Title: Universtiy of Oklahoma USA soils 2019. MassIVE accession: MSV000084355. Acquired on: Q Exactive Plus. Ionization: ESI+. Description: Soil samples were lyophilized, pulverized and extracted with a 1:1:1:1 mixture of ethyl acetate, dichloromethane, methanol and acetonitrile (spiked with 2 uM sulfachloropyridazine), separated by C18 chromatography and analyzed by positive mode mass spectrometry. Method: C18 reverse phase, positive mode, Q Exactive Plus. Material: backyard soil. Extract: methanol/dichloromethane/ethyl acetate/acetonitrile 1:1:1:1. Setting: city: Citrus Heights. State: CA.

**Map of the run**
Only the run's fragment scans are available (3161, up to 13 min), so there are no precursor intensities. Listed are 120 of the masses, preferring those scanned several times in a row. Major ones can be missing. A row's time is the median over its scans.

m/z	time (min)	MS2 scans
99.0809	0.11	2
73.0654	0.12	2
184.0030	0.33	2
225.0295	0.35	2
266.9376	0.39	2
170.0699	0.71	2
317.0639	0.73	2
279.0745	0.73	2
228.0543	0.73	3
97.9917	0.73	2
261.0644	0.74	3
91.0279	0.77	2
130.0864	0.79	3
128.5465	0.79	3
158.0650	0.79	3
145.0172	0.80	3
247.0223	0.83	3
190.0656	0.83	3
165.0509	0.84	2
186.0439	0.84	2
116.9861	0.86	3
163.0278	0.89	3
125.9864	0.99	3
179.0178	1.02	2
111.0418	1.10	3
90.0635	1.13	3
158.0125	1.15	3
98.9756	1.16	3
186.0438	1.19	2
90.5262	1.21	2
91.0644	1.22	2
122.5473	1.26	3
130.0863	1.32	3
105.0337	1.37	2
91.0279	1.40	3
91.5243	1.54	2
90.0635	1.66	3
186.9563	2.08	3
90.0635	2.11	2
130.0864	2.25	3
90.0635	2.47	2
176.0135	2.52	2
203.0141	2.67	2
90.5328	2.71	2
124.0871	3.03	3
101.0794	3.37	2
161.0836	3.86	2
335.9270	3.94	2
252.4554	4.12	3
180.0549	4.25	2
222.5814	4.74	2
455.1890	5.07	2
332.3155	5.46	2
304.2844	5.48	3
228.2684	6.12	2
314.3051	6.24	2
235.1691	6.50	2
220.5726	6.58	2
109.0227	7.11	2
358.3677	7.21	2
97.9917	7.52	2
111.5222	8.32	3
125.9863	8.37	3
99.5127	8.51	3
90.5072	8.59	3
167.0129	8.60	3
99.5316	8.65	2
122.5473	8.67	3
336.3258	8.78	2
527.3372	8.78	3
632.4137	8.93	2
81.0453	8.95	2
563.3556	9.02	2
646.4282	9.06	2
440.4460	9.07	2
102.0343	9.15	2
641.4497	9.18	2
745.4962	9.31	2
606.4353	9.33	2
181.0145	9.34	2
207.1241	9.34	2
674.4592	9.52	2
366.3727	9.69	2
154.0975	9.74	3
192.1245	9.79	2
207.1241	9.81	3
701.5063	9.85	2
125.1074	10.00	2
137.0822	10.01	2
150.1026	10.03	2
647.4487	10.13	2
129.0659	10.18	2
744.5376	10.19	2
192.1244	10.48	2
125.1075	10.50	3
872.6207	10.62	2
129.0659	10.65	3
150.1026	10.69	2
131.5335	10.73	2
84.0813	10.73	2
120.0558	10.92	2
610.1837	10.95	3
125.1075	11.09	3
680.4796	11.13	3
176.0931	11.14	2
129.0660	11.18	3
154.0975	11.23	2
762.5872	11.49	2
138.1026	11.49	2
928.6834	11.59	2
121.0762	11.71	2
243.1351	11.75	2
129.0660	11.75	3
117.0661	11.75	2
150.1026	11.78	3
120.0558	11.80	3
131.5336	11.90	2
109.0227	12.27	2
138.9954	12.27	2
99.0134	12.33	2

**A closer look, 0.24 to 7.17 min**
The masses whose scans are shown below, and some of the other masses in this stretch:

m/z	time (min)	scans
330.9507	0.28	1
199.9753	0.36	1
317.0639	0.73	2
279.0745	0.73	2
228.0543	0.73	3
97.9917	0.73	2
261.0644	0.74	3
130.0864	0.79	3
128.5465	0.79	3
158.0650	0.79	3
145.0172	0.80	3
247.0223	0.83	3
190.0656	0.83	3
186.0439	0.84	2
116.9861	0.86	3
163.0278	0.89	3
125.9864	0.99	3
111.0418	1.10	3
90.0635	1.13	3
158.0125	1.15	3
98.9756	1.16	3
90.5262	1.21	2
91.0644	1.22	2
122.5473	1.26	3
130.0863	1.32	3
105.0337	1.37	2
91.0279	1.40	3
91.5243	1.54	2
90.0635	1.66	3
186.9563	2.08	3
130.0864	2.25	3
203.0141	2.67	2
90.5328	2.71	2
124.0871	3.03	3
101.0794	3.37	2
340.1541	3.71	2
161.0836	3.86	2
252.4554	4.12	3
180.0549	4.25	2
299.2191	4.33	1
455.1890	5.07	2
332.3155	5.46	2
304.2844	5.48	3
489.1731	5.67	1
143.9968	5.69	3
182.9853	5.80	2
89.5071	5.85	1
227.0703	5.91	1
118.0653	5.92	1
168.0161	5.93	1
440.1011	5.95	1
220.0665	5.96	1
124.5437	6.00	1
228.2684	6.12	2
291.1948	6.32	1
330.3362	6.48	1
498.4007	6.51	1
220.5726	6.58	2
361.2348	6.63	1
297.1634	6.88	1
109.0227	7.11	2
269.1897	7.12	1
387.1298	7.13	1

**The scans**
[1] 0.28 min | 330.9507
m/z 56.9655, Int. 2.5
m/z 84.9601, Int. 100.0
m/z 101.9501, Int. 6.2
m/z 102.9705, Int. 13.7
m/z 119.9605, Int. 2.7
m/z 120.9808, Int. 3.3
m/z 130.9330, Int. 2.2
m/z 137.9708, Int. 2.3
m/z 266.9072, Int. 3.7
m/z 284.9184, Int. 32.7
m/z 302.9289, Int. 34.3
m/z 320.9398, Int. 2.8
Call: Likely inorganic or metal-containing ion.

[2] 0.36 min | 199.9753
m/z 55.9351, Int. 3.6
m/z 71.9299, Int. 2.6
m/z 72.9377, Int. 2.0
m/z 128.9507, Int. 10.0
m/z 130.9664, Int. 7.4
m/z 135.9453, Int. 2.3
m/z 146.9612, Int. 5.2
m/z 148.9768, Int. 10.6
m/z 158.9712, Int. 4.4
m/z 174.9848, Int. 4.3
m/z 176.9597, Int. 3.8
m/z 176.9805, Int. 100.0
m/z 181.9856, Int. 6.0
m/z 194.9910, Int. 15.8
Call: Likely inorganic or metal-containing ion.

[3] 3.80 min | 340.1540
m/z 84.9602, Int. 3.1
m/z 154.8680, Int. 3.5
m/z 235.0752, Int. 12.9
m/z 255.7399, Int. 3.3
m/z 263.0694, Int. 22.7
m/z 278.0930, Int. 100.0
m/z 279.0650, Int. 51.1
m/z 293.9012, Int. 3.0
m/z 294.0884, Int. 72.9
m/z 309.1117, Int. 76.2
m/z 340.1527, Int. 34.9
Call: [M+H]+ of C20H21NO4. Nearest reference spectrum Nantenine, COc1cc2c3c(c1OC)-c1cc4c(cc1CC3N(C)CC2)OCO4; the fit is partial, so an isomer is as likely.

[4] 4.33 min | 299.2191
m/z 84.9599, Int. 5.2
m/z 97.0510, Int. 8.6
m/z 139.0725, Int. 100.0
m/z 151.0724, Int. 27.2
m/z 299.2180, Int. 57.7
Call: Ion C13H27N6O2+, likely [M+H]+ of C13H26N6O2; structure open.
Ranked candidates for C13H26N6O2 [M+H]+: 2-N,4-N-bis(butoxymethyl)-1,3,5-triazine-2,4,6-triamine, CCCCOCNc1nc(N)nc(NCOCCCC)n1 (0.42) | 2-N,2-N-bis(butoxymethyl)-1,3,5-triazine-2,4,6-triamine, CCCCOCN(COCCCC)c1nc(N)nc(N)n1 (0.22) | other (0.36)

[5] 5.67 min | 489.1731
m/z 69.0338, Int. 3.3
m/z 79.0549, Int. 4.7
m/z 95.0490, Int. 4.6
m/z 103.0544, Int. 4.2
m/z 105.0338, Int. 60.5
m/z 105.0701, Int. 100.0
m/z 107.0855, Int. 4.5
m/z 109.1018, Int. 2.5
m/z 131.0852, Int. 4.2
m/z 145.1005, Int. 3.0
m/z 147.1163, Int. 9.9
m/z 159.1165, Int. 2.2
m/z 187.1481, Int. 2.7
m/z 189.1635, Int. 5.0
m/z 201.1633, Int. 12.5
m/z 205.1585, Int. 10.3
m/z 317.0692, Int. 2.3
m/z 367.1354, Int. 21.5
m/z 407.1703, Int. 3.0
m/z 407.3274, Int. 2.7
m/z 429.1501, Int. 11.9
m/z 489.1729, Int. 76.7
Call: Low-mass fragments fit 147.1163 C11H15+, 105.0701 C8H9+. Ranked ion formulas (unconfirmed): C20H29N2O12+ 0.11.

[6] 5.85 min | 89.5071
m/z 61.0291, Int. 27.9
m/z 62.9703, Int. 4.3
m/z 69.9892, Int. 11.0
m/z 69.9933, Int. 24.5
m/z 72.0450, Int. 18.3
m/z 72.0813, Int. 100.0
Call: Not annotated.

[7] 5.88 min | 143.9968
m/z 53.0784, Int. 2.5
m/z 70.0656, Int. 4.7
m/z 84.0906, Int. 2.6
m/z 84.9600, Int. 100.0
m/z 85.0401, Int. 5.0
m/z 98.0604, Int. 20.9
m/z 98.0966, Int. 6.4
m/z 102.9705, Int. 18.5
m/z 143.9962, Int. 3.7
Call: Likely inorganic or metal-containing ion. This scan alone may not settle the call.

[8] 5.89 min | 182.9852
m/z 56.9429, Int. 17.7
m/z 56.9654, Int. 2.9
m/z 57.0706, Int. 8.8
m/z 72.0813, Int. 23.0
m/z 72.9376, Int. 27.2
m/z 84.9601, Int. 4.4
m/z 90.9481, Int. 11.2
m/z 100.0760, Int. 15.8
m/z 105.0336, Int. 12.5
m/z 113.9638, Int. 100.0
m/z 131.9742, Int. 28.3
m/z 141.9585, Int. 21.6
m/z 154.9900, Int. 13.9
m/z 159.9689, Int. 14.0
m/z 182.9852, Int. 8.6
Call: Likely iron adduct ion: FeC5H7N2O2+.

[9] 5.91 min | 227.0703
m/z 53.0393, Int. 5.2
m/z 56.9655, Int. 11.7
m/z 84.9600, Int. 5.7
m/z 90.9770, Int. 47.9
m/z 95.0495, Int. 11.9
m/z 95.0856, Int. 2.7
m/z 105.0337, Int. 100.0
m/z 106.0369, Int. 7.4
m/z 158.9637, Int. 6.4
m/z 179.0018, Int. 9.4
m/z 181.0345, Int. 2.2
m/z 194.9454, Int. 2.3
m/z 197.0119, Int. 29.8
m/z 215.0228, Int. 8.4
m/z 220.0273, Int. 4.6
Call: [M+H]+ of C14H10O3; a weak lead is Benzoyl benzoate, O=C(OC(=O)c1ccccc1)c1ccccc1 or something close to it.
Ranked candidates for C14H10O3 [M+H]+: Benzoyl benzoate, O=C(OC(=O)c1ccccc1)c1ccccc1 (0.47) | (3-formylphenyl) benzoate, O=Cc1cccc(OC(=O)c2ccccc2)c1 (0.17) | (7-oxocyclohepta-1,3,5-trien-1-yl) benzoate, O=C(Oc1cccccc1=O)c1ccccc1 (0.08) | [6-(oxomethylidene)cyclohexa-1,3-dien-1-yl] benzoate, O=C=C1CC=CC=C1OC(=O)c1ccccc1 (0.03) | other (0.25)

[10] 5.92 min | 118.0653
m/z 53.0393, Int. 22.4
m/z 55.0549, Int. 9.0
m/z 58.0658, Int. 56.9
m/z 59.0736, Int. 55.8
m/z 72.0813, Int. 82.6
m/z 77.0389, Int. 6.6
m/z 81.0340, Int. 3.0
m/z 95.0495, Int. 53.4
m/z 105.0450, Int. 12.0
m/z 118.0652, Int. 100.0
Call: Composition C8H8N+; not identified further.

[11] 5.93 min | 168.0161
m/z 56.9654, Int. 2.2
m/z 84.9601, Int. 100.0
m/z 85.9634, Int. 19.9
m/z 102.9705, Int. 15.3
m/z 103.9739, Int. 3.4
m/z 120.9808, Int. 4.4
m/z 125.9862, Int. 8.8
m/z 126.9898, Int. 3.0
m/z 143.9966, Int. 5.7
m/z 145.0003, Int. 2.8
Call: Likely inorganic or metal-containing ion.

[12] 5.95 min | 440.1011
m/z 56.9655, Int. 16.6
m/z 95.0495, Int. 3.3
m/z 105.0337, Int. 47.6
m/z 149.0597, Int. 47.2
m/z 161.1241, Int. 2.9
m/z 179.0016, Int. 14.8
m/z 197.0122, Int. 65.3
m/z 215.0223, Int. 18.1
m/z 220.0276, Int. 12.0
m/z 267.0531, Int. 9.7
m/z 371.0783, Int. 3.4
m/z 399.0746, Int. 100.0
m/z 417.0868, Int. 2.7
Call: Assigned ions: 399.0746 C17H19O9S+, 197.0122 C5H9O6S+, 149.0597 C9H9O2+, 105.0337 C7H5O+. Level 4: C19H22NO9S+.

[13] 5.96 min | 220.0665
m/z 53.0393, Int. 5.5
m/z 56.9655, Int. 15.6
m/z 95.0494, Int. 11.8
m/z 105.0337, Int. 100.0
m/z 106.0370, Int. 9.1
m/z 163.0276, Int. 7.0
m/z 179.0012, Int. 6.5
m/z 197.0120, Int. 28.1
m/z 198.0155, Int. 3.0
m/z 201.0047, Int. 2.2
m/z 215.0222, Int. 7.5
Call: Low-mass fragments fit 53.0393 C4H5+.

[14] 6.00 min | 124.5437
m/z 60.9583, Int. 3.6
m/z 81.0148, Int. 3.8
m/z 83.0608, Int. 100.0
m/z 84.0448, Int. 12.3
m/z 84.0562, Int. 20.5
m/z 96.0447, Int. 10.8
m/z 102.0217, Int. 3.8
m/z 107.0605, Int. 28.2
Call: Not annotated.

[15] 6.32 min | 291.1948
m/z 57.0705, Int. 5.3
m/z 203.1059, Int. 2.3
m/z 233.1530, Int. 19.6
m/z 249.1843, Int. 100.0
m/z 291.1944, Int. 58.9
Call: Composition C18H27O3+; not identified further.

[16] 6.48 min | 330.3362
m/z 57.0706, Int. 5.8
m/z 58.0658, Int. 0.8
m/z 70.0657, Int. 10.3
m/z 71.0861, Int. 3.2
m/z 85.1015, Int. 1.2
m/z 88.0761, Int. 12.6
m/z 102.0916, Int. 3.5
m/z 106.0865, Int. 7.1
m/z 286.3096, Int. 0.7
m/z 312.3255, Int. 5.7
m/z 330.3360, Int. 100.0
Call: Level 3: related to the [M+H]+ ion of Lauryldiethanolamine, CCCCCCCCCCCCN(CCO)CCO, with +C4H8 (+56.0626 Da). Formula C20H43NO2, [M+H]+. Reads as C4H8 more (longer chain).

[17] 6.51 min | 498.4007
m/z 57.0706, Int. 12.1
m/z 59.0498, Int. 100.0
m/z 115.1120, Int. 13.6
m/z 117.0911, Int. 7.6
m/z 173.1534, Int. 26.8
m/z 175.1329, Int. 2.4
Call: Assigned product ions: 173.1534 C10H21O2+, 117.0911 C6H13O2+, 115.1120 C7H15O+, 59.0498 C3H7O+, 57.0706 C4H9+. Ion C25H56NO8+, likely [M+NH4]+ of C25H52O8; structure open.
Ranked candidates for C25H52O8 [M+NH4]+: CCCCOCC(C)OCC(C)OCC(C)OCC(C)OCC(C)OCC(C)OCC(C)O (0.25) | CCCCOC(C)COC(C)COC(C)COC(C)COC(C)COC(C)COC(C)CO (0.07) | other (0.68)

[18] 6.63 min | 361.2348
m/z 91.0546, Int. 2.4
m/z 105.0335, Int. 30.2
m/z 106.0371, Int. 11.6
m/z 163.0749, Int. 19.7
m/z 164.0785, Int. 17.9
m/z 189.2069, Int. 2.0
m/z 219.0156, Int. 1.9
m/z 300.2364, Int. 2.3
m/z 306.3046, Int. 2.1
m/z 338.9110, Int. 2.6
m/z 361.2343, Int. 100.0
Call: Ion formula probably C20H34NaO4+.

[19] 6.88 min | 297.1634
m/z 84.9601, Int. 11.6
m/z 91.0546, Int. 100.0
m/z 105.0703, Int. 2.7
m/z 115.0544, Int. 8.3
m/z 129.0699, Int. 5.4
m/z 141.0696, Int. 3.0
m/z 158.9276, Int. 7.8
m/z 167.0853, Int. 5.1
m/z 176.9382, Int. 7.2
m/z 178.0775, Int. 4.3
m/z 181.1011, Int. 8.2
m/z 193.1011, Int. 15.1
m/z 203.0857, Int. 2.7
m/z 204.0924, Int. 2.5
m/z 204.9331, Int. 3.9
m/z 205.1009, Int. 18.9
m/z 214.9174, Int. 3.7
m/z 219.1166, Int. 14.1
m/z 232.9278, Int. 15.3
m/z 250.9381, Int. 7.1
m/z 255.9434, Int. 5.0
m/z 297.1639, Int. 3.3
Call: Peaks explained: 219.1166 C17H15+, 205.1009 C16H13+, 193.1011 C15H13+, 181.1011 C14H13+, 115.0544 C9H7+, 91.0546 C7H7+. Composition C23H21+; not identified further.

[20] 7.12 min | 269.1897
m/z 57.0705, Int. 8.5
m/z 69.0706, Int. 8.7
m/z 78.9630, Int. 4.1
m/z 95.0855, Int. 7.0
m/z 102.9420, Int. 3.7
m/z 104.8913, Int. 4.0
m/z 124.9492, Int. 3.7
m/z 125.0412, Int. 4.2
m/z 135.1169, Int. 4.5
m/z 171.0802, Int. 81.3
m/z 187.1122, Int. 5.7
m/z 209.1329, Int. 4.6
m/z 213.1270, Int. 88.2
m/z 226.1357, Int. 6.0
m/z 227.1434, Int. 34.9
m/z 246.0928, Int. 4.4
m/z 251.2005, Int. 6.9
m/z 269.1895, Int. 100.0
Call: Fragments: 213.1270 C15H17O+, 171.0802 C12H11O+. Composition C19H25O+; not identified further.

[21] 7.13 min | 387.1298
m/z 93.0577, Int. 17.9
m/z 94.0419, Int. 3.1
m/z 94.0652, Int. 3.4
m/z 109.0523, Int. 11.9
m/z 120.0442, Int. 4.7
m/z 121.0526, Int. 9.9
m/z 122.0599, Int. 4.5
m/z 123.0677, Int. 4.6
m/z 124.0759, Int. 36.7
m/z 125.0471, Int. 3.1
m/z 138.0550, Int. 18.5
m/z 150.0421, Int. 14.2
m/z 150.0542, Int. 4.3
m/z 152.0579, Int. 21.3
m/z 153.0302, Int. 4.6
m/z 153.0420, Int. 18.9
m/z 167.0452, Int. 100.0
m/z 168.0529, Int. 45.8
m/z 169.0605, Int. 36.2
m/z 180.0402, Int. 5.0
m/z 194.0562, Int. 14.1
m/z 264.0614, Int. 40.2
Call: Ion C18H19N4O6+, likely [M+H]+ of C18H18N4O6; structure open.
Ranked candidates for C18H18N4O6 [M+H]+: COc1cc([N+](=O)[O-])ccc1N=NC(C(C)=O)C(=O)Nc1ccccc1OC (0.49) | COc1ccc(N=NC(C(C)=O)C(=O)Nc2ccccc2OC)c([N+](=O)[O-])c1 (0.18) | other (0.33)

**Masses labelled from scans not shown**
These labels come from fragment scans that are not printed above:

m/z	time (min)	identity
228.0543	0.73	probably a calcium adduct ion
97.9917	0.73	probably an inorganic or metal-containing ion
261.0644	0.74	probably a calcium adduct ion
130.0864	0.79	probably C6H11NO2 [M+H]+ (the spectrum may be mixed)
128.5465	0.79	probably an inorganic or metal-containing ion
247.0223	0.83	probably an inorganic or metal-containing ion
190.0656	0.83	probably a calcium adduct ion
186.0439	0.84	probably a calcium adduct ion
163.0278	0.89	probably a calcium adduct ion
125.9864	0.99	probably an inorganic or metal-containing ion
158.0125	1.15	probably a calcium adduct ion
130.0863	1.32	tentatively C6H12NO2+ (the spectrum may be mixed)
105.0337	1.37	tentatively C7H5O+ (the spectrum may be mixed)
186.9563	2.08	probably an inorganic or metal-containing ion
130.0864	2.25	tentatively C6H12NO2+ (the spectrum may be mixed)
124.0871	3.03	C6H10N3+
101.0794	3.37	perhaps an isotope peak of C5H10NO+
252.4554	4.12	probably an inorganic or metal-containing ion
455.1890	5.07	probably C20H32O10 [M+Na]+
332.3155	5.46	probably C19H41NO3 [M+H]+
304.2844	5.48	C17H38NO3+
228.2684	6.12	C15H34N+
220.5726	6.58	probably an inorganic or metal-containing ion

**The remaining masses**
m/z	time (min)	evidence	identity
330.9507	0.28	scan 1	probably an inorganic or metal-containing ion
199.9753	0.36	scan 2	probably an inorganic or metal-containing ion
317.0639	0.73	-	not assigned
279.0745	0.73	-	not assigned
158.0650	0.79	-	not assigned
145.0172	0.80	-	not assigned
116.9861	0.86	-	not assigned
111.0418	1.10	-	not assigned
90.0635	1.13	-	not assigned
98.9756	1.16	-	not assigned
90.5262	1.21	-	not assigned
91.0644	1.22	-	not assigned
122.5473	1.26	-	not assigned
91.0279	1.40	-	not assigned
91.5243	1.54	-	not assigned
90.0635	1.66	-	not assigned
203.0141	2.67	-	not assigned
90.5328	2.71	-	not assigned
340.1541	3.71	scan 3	tentatively Nantenine or an isomer, C20H21NO4 [M+H]+
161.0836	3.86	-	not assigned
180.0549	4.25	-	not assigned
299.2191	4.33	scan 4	probably C13H26N6O2 [M+H]+
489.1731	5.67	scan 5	not assigned
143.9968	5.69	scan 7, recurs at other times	probably an inorganic or metal-containing ion (perhaps background, or a peak's tail)
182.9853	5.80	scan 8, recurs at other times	probably an iron adduct ion (perhaps background, or a peak's tail)
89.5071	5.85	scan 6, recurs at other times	not assigned (perhaps background, or a peak's tail)
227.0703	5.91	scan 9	tentatively Benzoyl benzoate or an isomer, C14H10O3 [M+H]+
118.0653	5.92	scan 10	probably C8H8N+
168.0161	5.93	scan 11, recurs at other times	probably an inorganic or metal-containing ion (perhaps background, or a peak's tail)
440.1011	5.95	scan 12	C19H22NO9S+
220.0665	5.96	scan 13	not assigned
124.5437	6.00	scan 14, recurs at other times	not assigned (perhaps background, or a peak's tail)
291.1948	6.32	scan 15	C18H27O3+
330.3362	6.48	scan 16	probably C20H43NO2 [M+H]+
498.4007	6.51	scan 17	probably C25H52O8 [M+NH4]+
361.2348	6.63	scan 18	tentatively C20H34NaO4+
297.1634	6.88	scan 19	C23H21+
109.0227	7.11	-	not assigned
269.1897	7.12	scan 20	C19H25O+
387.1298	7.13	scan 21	probably C18H18N4O6 [M+H]+